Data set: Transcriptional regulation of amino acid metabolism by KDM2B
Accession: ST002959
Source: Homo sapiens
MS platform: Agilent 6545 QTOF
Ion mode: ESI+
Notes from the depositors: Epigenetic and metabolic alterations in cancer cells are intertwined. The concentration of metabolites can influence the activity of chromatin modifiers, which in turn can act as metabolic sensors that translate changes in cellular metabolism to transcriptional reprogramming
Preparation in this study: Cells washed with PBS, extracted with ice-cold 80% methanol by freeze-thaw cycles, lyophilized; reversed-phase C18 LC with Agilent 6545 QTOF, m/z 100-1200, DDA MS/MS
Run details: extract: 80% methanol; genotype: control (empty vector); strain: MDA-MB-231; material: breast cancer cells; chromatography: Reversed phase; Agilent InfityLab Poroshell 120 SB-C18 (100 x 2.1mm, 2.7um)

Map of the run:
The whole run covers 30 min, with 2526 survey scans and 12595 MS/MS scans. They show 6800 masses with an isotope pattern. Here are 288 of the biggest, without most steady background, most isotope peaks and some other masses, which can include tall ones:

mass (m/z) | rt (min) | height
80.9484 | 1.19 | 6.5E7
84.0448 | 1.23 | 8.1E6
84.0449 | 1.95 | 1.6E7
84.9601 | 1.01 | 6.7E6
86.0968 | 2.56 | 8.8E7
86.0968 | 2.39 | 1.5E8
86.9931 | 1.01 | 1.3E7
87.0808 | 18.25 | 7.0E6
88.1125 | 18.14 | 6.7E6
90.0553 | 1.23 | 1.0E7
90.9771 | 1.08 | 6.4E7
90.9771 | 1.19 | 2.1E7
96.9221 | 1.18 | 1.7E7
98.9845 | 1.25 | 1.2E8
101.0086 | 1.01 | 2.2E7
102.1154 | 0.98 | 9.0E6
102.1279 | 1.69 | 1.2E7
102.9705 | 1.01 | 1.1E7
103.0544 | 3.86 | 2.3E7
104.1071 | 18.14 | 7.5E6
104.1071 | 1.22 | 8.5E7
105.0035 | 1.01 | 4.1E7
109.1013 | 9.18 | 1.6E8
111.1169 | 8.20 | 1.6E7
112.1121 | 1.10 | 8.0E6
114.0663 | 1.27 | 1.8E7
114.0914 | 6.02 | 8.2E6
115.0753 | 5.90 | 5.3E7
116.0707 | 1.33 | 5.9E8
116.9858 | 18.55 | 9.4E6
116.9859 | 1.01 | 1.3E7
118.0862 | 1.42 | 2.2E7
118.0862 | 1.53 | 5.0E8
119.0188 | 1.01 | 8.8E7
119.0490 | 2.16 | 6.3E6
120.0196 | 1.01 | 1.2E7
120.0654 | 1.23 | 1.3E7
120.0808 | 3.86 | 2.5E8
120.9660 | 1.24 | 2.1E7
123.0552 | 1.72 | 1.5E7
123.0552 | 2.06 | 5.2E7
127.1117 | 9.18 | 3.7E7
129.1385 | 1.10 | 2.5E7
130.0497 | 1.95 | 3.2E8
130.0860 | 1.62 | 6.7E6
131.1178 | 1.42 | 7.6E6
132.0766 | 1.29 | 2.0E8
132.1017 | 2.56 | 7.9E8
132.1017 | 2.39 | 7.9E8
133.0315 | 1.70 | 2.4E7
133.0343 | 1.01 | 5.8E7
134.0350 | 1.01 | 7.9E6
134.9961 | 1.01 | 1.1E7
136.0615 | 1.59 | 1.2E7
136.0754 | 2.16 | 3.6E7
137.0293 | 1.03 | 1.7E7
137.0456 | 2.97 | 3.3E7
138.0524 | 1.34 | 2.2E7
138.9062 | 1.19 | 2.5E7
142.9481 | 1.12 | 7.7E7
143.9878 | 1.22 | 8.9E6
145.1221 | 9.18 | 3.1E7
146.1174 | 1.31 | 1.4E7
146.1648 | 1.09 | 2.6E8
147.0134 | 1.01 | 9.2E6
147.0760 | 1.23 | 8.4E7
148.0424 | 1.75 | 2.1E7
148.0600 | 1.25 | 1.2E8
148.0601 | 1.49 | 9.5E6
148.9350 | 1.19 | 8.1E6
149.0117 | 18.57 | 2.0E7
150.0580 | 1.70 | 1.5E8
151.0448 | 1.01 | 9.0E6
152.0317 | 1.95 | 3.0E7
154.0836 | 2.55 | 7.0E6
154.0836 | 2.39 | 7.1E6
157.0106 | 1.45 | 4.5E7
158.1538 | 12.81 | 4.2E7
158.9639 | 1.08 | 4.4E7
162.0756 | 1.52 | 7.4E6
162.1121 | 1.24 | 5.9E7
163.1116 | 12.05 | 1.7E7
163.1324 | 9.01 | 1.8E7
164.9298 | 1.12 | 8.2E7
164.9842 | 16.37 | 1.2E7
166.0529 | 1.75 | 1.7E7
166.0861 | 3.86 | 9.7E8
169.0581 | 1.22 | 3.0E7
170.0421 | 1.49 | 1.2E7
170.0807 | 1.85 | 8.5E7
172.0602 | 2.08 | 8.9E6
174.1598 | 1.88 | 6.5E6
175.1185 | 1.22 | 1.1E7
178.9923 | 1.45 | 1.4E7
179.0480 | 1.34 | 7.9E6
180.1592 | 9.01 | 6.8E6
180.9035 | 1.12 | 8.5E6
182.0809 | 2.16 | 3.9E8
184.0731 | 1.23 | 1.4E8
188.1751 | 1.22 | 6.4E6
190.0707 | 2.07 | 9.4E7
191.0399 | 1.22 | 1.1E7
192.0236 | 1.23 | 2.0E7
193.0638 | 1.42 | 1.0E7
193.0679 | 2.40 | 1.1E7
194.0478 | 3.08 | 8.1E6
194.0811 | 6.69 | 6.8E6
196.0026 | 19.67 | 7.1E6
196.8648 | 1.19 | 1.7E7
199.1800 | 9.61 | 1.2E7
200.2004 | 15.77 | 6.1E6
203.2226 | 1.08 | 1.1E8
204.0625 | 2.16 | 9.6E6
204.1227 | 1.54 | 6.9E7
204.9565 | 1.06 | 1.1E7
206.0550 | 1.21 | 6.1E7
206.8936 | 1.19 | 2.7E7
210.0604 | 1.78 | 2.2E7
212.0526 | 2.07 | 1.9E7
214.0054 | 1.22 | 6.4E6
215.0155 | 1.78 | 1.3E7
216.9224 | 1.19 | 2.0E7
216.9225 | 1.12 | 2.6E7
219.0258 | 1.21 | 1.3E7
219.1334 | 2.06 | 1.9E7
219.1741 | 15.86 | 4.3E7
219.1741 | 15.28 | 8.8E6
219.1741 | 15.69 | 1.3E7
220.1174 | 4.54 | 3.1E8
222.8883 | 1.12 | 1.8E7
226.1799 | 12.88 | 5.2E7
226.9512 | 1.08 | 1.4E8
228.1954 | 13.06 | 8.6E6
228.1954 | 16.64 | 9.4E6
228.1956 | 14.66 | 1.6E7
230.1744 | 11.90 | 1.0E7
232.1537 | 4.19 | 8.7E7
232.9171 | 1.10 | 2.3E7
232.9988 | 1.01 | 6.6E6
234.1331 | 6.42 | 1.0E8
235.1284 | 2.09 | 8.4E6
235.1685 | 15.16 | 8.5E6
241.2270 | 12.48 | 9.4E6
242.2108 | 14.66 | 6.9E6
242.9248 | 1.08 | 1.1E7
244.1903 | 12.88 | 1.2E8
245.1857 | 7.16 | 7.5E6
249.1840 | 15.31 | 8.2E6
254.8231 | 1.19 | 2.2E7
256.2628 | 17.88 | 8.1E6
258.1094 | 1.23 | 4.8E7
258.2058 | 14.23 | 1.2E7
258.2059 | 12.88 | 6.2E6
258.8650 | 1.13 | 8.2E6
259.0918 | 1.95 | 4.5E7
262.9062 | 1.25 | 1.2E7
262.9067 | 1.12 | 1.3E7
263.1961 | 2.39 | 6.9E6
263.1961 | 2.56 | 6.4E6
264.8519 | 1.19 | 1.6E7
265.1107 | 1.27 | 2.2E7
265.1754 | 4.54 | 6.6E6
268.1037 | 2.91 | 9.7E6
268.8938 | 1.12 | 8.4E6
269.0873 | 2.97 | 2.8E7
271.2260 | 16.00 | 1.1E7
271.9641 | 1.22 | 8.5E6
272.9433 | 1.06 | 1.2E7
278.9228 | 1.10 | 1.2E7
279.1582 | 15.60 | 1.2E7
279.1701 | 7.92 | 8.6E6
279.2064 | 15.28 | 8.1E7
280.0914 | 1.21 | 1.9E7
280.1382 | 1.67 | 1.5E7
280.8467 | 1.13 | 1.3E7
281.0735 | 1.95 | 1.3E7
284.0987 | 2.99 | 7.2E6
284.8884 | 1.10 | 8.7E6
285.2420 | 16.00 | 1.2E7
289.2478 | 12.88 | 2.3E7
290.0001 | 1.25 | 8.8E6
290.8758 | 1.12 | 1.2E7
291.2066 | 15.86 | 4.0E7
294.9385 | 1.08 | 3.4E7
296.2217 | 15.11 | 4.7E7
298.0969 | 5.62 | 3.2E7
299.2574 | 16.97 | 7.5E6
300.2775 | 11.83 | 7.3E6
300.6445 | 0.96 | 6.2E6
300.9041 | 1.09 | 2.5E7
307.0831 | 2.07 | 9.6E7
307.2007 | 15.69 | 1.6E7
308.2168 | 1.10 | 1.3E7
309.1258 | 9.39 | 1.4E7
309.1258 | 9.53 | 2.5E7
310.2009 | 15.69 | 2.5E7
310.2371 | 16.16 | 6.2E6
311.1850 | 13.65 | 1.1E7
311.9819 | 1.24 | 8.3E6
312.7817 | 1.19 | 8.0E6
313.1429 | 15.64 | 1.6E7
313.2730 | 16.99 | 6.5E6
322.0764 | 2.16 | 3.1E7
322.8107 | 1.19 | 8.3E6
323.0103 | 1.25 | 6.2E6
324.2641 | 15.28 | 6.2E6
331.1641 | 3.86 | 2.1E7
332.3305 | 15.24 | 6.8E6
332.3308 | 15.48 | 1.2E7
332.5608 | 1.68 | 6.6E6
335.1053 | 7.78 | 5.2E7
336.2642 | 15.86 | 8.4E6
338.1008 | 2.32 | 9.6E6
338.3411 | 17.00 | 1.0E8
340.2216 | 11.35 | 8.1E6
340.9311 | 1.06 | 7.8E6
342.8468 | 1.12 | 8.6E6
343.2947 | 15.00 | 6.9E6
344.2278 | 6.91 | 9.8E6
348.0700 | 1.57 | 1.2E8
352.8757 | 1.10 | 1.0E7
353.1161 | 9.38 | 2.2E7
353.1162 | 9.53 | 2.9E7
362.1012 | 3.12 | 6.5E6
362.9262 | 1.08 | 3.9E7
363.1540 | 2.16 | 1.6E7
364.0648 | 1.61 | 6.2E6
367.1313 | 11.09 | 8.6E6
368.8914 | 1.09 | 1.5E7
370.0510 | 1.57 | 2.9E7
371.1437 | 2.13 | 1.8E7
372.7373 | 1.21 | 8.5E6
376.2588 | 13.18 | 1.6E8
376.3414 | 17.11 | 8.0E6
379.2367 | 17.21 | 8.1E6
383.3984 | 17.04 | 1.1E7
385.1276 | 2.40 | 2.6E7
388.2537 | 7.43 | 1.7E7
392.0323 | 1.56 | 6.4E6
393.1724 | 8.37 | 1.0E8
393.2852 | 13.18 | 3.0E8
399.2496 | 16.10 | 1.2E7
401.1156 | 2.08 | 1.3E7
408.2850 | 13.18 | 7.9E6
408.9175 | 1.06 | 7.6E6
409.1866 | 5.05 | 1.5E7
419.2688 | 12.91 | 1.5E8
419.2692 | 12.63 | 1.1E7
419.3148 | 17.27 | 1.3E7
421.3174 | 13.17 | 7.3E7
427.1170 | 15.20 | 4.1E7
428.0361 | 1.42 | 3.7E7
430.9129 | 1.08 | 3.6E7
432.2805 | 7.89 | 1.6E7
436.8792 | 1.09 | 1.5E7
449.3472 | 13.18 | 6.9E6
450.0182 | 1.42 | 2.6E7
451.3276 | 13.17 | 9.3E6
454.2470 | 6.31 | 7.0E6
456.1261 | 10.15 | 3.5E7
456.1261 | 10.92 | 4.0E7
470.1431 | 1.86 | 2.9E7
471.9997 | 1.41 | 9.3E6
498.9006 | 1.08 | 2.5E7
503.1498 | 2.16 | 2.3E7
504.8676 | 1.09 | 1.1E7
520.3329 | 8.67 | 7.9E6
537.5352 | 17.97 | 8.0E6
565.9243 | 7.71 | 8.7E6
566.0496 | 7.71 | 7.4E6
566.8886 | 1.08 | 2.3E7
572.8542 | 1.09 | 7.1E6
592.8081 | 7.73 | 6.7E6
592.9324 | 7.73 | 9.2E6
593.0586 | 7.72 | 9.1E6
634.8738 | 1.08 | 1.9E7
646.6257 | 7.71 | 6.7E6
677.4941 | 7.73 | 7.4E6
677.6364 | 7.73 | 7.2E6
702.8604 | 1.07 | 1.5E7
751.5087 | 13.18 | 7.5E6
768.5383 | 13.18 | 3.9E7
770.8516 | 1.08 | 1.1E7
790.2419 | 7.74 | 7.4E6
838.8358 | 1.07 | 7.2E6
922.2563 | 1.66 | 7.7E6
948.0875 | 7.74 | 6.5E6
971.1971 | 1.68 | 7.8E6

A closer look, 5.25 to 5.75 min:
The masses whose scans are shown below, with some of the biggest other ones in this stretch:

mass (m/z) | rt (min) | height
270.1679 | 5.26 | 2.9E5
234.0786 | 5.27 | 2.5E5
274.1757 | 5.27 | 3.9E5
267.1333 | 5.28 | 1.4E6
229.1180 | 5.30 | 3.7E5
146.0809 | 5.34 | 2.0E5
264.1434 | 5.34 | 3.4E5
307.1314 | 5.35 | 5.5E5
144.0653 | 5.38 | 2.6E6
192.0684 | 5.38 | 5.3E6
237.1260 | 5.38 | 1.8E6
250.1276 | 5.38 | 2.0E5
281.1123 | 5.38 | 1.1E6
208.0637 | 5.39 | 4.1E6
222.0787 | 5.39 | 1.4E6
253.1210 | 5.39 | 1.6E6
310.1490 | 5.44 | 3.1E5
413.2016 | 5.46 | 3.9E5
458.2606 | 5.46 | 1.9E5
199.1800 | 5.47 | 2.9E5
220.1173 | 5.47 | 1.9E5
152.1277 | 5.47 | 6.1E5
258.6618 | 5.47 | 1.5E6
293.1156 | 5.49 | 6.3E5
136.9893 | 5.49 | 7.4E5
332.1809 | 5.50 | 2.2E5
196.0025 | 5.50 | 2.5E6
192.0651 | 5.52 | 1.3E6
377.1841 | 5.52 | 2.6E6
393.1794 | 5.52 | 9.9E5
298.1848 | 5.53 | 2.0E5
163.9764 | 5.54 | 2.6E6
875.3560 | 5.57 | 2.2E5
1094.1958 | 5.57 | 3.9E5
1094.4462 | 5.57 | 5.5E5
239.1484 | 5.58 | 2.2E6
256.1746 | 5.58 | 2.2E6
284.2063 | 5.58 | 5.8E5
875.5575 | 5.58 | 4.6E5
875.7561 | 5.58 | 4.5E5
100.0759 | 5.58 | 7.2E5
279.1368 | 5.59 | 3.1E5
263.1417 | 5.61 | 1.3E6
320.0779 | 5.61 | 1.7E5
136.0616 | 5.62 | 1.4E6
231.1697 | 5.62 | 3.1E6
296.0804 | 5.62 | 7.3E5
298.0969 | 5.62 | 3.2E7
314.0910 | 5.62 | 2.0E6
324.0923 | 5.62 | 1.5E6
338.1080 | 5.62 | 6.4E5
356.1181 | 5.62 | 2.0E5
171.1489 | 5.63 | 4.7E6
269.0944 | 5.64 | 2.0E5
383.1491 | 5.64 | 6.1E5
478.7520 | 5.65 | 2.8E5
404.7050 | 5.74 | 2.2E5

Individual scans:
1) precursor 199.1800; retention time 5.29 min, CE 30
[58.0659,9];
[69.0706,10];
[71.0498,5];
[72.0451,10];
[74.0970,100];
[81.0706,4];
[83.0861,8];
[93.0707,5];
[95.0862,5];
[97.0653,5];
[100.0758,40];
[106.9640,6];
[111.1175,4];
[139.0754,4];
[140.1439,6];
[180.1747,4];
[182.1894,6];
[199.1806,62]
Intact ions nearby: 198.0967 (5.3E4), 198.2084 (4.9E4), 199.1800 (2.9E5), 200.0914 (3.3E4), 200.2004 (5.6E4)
Likely formula C11H22N2O ([M+H]+, ion C11H23N2O+). Class: Organic carbonic acids and derivatives.
Annotated peaks:
199.1806: C11H23N2O+ precursor
140.1439: C9H18N+ (C2H5NO lost)
111.1175: C8H15+ (C3H8N2O lost)
100.0758: C5H10NO+ (C6H13N lost)
97.0653: C6H9O+
95.0862: C7H11+
93.0707: C7H9+
83.0861: C6H11+
81.0706: C6H9+
74.0970: C4H12N+
72.0451: C3H6NO+
71.0498: C4H7O+
69.0706: C5H9+
58.0659: C3H8N+
Candidates for C11H22N2O [M+H]+, with the chance of each:
3-cyclohexyl-1,1-diethylurea, CCN(CC)C(=O)NC1CCCCC1: 0.16
none of these: 0.84

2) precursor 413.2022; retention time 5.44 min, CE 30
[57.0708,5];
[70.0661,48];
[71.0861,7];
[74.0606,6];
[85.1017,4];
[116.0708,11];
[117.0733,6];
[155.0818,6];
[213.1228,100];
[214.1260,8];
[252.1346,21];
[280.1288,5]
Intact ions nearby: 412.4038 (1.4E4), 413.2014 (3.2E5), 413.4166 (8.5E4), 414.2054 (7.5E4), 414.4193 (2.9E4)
Best ion formula, uncertain: C18H29N4O7+.

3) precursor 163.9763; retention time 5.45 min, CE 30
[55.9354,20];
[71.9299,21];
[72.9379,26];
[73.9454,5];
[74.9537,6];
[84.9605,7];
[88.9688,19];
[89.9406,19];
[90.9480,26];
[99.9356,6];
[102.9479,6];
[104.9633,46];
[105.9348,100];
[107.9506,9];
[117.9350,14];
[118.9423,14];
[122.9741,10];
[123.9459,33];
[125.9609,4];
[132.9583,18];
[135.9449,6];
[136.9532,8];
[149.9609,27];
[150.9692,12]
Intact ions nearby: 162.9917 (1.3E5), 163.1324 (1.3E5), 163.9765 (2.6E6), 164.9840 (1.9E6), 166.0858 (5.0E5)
Reads as inorganic or metal-containing ion.

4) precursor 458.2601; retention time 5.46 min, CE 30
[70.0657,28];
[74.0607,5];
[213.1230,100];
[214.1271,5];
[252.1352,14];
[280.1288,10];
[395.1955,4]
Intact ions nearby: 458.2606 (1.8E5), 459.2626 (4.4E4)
Best ion formula, uncertain: C20H36N5O7+.
Annotated peaks:
252.1352: C12H18N3O3+
213.1230: C8H15N5O2+•
74.0607: C3H8NO+
70.0657: C4H8N+

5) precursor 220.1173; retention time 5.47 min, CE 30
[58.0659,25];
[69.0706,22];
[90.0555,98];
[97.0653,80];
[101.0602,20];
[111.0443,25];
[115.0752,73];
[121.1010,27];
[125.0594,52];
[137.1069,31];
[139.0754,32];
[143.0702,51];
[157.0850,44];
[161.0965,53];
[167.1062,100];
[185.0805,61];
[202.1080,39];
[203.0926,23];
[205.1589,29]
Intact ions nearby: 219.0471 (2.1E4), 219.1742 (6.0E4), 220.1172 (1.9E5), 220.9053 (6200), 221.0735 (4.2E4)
The ion is C9H18NO5+.
Annotated peaks:
203.0926: C9H15O5+ (NH3 lost)
202.1080: C9H16NO4+ (H2O lost)
185.0805: C9H13O4+ (H2O + NH3 lost)
143.0702: C7H11O3+ (C2H7NO2 lost)
139.0754: C8H11O2+
125.0594: C7H9O2+
115.0752: C6H11O2+
111.0443: C6H7O2+
101.0602: C5H9O2+
97.0653: C6H9O+
69.0706: C5H9+

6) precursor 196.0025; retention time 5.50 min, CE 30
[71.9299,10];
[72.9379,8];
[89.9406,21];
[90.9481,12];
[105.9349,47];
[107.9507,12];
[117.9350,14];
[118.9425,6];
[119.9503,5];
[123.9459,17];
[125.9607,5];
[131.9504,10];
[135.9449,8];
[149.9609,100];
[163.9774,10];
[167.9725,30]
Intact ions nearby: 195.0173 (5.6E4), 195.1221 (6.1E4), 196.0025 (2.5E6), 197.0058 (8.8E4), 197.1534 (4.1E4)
Reads as inorganic or metal-containing ion.

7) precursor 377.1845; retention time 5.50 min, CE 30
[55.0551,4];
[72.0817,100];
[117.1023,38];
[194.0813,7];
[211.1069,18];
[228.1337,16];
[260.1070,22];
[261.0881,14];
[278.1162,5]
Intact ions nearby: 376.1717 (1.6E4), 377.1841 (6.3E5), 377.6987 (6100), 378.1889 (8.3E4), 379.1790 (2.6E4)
[M+H]+ of C15H28N4O5S; a weak lead is Val-Gln-Met, CSCCC(NC(=O)C(CCC(N)=O)NC(=O)C(N)C(C)C)C(=O)O or something close to it. Class: Polypeptides.
Annotated peaks:
260.1070: C10H18N3O3S+
194.0813: C10H12NO3+
117.1023: C5H13N2O+
72.0817: C4H10N+
55.0551: C4H7+

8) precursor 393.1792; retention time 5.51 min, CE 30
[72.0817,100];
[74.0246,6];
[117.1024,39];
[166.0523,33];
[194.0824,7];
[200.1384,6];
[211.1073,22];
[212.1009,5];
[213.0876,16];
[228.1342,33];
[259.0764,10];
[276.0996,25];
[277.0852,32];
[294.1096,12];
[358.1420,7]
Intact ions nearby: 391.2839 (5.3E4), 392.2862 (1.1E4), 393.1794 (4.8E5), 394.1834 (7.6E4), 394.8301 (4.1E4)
Likely formula C15H28N4O6S ([M+H]+, ion C15H29N4O6S+). Class: Polypeptides.
Annotated peaks:
277.0852: C10H17N2O5S+
259.0764: C10H15N2O4S+
228.1342: C10H18N3O3+
213.0876: C9H13N2O4+
194.0824: C10H12NO3+
117.1024: C5H13N2O+
74.0246: C2H4NO2+
72.0817: C4H10N+
Candidates for C15H28N4O6S [M+H]+, with the chance of each:
CC(C)C(N)C(=O)NC(CCC(N)=O)C(=O)NC(CCS(C)=O)C(=O)O (in silico): 0.22
none of these: 0.78

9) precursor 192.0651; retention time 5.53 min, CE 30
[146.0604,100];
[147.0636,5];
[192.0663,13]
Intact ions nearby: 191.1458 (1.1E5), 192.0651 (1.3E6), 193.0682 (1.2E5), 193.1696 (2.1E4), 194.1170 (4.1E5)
Likely formula C10H9NO3 ([M+H]+, ion C10H10NO3+).
Annotated peaks:
192.0663: C10H10NO3+ precursor
146.0604: C9H8NO+ (CH2O2 lost)
Candidates for C10H9NO3 [M+H]+, with the chance of each:
(2-oxo-2,3-dihydro-1H-indol-3-yl)acetic acid, O=C(O)CC1C(O)=Nc2ccccc21: 0.22
3-oxo-2,4-dihydro-1H-quinoline-2-carboxylic acid, O=C(O)C1Nc2ccccc2CC1=O: 0.06
2-oxo-1,2,3,4-tetrahydroquinoline-4-carboxylic acid, O=C(O)C1CC(O)=Nc2ccccc21: 0.03
5-hydroxyindole-3-acetic acid, O=C(O)Cc1c[nH]c2ccc(O)cc12: 0.03
none of these: 0.66

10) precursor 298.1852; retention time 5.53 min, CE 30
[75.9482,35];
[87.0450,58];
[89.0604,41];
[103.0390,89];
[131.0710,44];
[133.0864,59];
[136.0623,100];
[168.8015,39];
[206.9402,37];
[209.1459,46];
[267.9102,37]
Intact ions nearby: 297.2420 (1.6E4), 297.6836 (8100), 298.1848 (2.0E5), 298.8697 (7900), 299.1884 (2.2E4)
Best ion formula, uncertain: C12H28NO7+.

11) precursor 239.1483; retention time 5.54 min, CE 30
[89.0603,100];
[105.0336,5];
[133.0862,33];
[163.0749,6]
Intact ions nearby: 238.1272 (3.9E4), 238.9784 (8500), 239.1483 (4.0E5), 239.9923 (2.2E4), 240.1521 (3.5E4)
The ion is C10H23O6+. Class: Organooxygen compounds.
Annotated peaks:
133.0862: C6H13O3+
105.0336: C7H5O+
89.0603: C4H9O2+

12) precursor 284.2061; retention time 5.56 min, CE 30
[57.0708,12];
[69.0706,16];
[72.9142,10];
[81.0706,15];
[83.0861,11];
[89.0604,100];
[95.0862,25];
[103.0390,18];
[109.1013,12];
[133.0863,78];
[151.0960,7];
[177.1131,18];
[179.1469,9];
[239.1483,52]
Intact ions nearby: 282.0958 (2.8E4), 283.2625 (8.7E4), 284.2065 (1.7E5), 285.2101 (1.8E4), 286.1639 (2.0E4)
Likely formula C12H26O6 ([M+NH4]+, ion C12H30NO6+).
Annotated peaks:
151.0960: C6H15O4+
133.0863: C6H13O3+
109.1013: C8H13+
103.0390: C4H7O3+
95.0862: C7H11+
89.0604: C4H9O2+
83.0861: C6H11+
81.0706: C6H9+
69.0706: C5H9+
57.0708: C4H9+

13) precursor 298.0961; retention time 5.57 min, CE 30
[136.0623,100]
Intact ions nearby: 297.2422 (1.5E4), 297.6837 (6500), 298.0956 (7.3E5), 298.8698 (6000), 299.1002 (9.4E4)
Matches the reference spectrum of 5'-methylthioadenosine. Formula C11H15N5O3S, ion [M+H]+, structure CSCC1OC(n2cnc3c(N)ncnc32)C(O)C1O.
Annotated peaks:
136.0623: C5H6N5+ protonated adenine

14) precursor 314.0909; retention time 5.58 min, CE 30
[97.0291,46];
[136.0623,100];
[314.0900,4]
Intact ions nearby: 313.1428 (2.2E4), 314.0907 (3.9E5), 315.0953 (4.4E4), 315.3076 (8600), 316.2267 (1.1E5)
Likely formula C11H15N5O4S ([M+H]+, ion C11H16N5O4S+). Class: 5'-deoxyribonucleosides.
Annotated peaks:
314.0900: C11H16N5O4S+ precursor
136.0623: C5H6N5+
97.0291: C5H5O2+

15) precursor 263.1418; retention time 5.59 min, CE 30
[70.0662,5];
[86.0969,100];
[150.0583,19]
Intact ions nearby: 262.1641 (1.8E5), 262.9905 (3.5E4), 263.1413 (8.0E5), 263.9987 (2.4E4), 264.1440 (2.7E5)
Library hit: H-Ile-Met-OH; C11H22N2O3S; [M+H]+; C(C)C(C)C(N)C(=O)NC(CCSC)C(=O)O. A positional isomer or stereoisomer could give the same spectrum.
Annotated peaks:
150.0583: C5H12NO2S+
86.0969: C5H12N+
70.0662: C4H8N+

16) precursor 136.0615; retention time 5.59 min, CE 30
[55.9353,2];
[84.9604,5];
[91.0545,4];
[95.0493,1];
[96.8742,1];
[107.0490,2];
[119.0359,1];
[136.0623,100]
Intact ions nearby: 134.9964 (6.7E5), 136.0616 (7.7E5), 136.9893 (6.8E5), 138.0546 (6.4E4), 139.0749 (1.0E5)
Appears at about the same time as scan 13, which has this ion among its fragments, so it may be a piece broken off in the ion source. Going by this scan only: Best ion formula, uncertain: C5H6N5+.

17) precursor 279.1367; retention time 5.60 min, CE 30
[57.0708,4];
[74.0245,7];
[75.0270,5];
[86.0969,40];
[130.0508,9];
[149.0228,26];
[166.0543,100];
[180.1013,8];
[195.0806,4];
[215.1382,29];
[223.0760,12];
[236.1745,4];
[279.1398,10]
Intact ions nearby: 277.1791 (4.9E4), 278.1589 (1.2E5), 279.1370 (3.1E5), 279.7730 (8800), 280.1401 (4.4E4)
Likely formula C11H22N2O4S ([M+H]+, ion C11H23N2O4S+). Class: Carboxylic acids and derivatives.
Annotated peaks:
279.1398: C11H23N2O4S+ precursor
223.0760: C7H15N2O4S+ (C4H8 lost)
195.0806: C6H15N2O3S+ (C5H8O lost)
166.0543: C5H12NO3S+
149.0228: C8H5O3+
130.0508: C5H8NO3+
86.0969: C5H12N+
75.0270: C3H7S+
74.0245: C2H4NO2+
57.0708: C4H9+
Candidates for C11H22N2O4S [M+H]+, with the chance of each:
Ile-Met(O), CCC(C)C(N)C(=O)NC(CC[S+](C)[O-])C(=O)O: 0.39
CC(C)CC(N)C(=O)NC(CCS(C)=O)C(=O)O: 0.18
none of these: 0.43

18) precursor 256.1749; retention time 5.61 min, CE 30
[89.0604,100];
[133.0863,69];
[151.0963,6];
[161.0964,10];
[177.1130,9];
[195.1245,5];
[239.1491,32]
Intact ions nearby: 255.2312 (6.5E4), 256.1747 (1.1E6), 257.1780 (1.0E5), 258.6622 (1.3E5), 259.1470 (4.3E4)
[M+NH4]+ of C10H22O6: pentaethylene glycol, OCCOCCOCCOCCOCCO. Class: Organooxygen compounds.
Annotated peaks:
239.1491: C10H23O6+ (NH3 lost)
177.1130: C8H17O4+
151.0963: C6H15O4+
133.0863: C6H13O3+
89.0604: C4H9O2+
Candidates for C10H22O6 [M+NH4]+, with the chance of each:
pentaethylene glycol, OCCOCCOCCOCCOCCO: 0.90
none of these: 0.10

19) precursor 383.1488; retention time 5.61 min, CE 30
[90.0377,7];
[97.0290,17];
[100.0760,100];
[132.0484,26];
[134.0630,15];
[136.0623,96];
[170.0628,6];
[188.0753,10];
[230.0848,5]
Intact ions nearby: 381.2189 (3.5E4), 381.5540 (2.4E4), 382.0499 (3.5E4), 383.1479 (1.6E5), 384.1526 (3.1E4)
Likely formula C15H22N6O4S ([M+H]+, ion C15H23N6O4S+). Class: 5'-deoxyribonucleosides.
Annotated peaks:
230.0848: C10H16NO3S+
188.0753: C8H14NO2S+
136.0623: C5H6N5+
134.0630: C5H12NOS+
132.0484: C5H10NOS+
100.0760: C5H10NO+
97.0290: C5H5O2+
90.0377: C3H8NS+
Candidates for C15H22N6O4S [M+H]+, with the chance of each:
CC(=O)NCCCSCC1OC(n2cnc3c(N)ncnc32)C(O)C1O (in silico): 0.22
none of these: 0.78

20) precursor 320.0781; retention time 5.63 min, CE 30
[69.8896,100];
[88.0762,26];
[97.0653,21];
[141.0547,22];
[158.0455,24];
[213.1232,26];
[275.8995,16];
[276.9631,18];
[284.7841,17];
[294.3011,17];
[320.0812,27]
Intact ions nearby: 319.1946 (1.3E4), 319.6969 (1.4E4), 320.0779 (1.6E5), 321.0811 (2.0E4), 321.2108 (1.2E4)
Elutes with scan 13, and together they fit one molecule, C11H15N5O3S, as [M+H]+ there and [M+Na]+ here. So this ion is probably C11H15N5NaO3S+.

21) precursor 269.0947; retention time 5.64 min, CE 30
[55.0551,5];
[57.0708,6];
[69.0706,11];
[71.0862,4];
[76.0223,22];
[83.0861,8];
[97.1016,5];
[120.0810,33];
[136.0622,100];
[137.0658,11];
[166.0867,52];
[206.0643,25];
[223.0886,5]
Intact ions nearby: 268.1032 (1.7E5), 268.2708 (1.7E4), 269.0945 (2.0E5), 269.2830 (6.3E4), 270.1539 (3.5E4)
The ion is C12H17N2O3S+. Class: Carboxylic acids and derivatives.
Annotated peaks:
206.0643: C11H12NOS+ (CH5NO2 lost)
166.0867: C9H12NO2+
120.0810: C8H10N+
97.1016: C7H13+
83.0861: C6H11+
76.0223: C2H6NS+
71.0862: C5H11+
69.0706: C5H9+
57.0708: C4H9+
55.0551: C4H7+

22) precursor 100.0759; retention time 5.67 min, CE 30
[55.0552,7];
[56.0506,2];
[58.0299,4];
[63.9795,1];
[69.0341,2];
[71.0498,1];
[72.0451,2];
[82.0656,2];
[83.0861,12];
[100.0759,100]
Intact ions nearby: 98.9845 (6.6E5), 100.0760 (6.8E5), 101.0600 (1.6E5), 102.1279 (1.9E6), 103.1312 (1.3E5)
Best ion formula, uncertain: C5H10NO+.
Annotated peaks:
100.0759: C5H10NO+ precursor
82.0656: C5H8N+ (H2O lost)
72.0451: C3H6NO+ (C2H4 lost)
71.0498: C4H7O+ (CH3N lost)
69.0341: C4H5O+ (CH5N lost)
58.0299: C2H4NO+ (C3H6 lost)
56.0506: C3H6N+ (C2H4O lost)
55.0552: C4H7+ (CH3NO lost)

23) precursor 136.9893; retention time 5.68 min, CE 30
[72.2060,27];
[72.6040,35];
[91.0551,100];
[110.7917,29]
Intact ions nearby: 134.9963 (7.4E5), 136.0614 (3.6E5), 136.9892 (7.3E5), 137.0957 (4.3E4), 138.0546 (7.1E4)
Probably not a sample metabolite as such: iron adduct ion, FeC2H9O3+. This scan alone may not settle the call.

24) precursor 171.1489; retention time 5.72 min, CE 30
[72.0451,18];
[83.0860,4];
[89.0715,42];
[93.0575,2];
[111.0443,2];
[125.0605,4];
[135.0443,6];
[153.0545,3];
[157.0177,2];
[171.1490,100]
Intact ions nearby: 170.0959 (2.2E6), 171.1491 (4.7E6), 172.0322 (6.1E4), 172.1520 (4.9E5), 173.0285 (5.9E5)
Tentatively 3-Cyclohexyl-1,1-dimethylurea, CN(C)C(=O)NC1CCCCC1 (C9H18N2O, [M+H]+).
Annotated peaks:
171.1490: C9H19N2O+ precursor
89.0715: C3H9N2O+ (C6H10 lost)
83.0860: C6H11+ (C3H8N2O lost)
72.0451: C3H6NO+ (C6H13N lost)
Candidates for C9H18N2O [M+H]+, with the chance of each:
3-Cyclohexyl-1,1-dimethylurea, CN(C)C(=O)NC1CCCCC1: 0.64
none of these: 0.36

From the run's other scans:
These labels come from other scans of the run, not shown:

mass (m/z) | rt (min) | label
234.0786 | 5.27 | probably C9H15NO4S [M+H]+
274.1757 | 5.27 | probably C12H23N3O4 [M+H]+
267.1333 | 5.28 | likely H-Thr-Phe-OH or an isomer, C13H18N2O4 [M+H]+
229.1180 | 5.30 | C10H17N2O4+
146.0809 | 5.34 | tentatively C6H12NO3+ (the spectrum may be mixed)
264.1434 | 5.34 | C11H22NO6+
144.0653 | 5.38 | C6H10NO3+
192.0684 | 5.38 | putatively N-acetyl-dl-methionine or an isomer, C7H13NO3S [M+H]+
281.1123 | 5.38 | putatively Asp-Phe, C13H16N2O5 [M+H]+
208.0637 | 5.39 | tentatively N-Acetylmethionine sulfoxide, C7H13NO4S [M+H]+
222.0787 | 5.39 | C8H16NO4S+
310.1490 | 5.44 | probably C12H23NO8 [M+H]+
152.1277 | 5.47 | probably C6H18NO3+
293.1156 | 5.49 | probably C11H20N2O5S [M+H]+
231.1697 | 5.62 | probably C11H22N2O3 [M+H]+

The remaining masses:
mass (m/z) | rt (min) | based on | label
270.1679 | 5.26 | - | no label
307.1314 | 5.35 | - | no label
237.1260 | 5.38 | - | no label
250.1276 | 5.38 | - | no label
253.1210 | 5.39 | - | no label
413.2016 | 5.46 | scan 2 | tentatively C18H29N4O7+
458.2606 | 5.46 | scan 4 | tentatively C20H36N5O7+
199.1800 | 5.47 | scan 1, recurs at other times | probably C11H22N2O [M+H]+ (perhaps background, or a peak's tail)
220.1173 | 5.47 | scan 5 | C9H18NO5+
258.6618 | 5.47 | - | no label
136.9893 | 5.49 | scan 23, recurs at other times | probably an iron adduct ion (perhaps background, or a peak's tail)
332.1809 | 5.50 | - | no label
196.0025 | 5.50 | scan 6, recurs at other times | probably an inorganic or metal-containing ion (perhaps background, or a peak's tail)
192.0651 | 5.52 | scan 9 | probably C10H9NO3 [M+H]+
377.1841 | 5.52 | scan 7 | tentatively Val-Gln-Met or an isomer, C15H28N4O5S [M+H]+
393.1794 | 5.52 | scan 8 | probably C15H28N4O6S [M+H]+
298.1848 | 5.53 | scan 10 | tentatively C12H28NO7+
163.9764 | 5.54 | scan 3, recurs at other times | probably an inorganic or metal-containing ion (perhaps background, or a peak's tail)
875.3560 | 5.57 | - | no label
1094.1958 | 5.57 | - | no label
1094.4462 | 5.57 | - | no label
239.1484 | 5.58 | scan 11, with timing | probably [M+H]+ of the molecule that gives 256.1746 (pentaethylene glycol), usually a lab contaminant
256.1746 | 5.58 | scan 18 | pentaethylene glycol, C10H22O6 [M+NH4]+, usually a lab contaminant
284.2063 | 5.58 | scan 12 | probably C12H26O6 [M+NH4]+
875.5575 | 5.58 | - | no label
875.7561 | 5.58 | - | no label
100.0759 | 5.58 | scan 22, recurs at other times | tentatively C5H10NO+ (perhaps background, or a peak's tail)
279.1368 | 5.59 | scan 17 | probably C11H22N2O4S [M+H]+
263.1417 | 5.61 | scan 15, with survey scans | probably an isotope peak of 261.1436, and not the ion that its scan alone suggests
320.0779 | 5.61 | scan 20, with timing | probably [M+Na]+ of the molecule that gives 298.0969 (putatively 5'-methylthioadenosine)
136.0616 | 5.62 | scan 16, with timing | C5H6N5+, probably an in-source fragment of the molecule that gives 298.0969 (putatively 5'-methylthioadenosine)
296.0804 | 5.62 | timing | probably [M+H-H2O]+ of the molecule that gives 314.0910 (C11H15N5O4S)
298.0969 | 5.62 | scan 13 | putatively 5'-methylthioadenosine, C11H15N5O3S [M+H]+
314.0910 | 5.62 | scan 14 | probably C11H15N5O4S [M+H]+
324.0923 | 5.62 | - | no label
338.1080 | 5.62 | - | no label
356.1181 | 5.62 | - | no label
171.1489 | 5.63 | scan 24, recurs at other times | tentatively 3-Cyclohexyl-1,1-dimethylurea, C9H18N2O [M+H]+ (perhaps background, or a peak's tail)
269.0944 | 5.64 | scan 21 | C12H17N2O3S+
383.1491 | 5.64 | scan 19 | probably C15H22N6O4S [M+H]+
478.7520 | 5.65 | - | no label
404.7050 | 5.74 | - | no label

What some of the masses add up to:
- At 5.58 min, 2 masses probably come from one molecule, pentaethylene glycol (C10H22O6), usually a lab contaminant: 256.1746 [M+NH4]+ and 239.1484 [M+H]+.
- At 5.62 min, 3 masses probably come from one molecule, putatively 5'-methylthioadenosine (C11H15N5O3S): 298.0969 [M+H]+, 320.0779 [M+Na]+ and 136.0616 fragment.
- At 5.62 min, 2 masses probably come from one molecule, C11H15N5O4S: 314.0910 [M+H]+ and 296.0804 [M+H-H2O]+.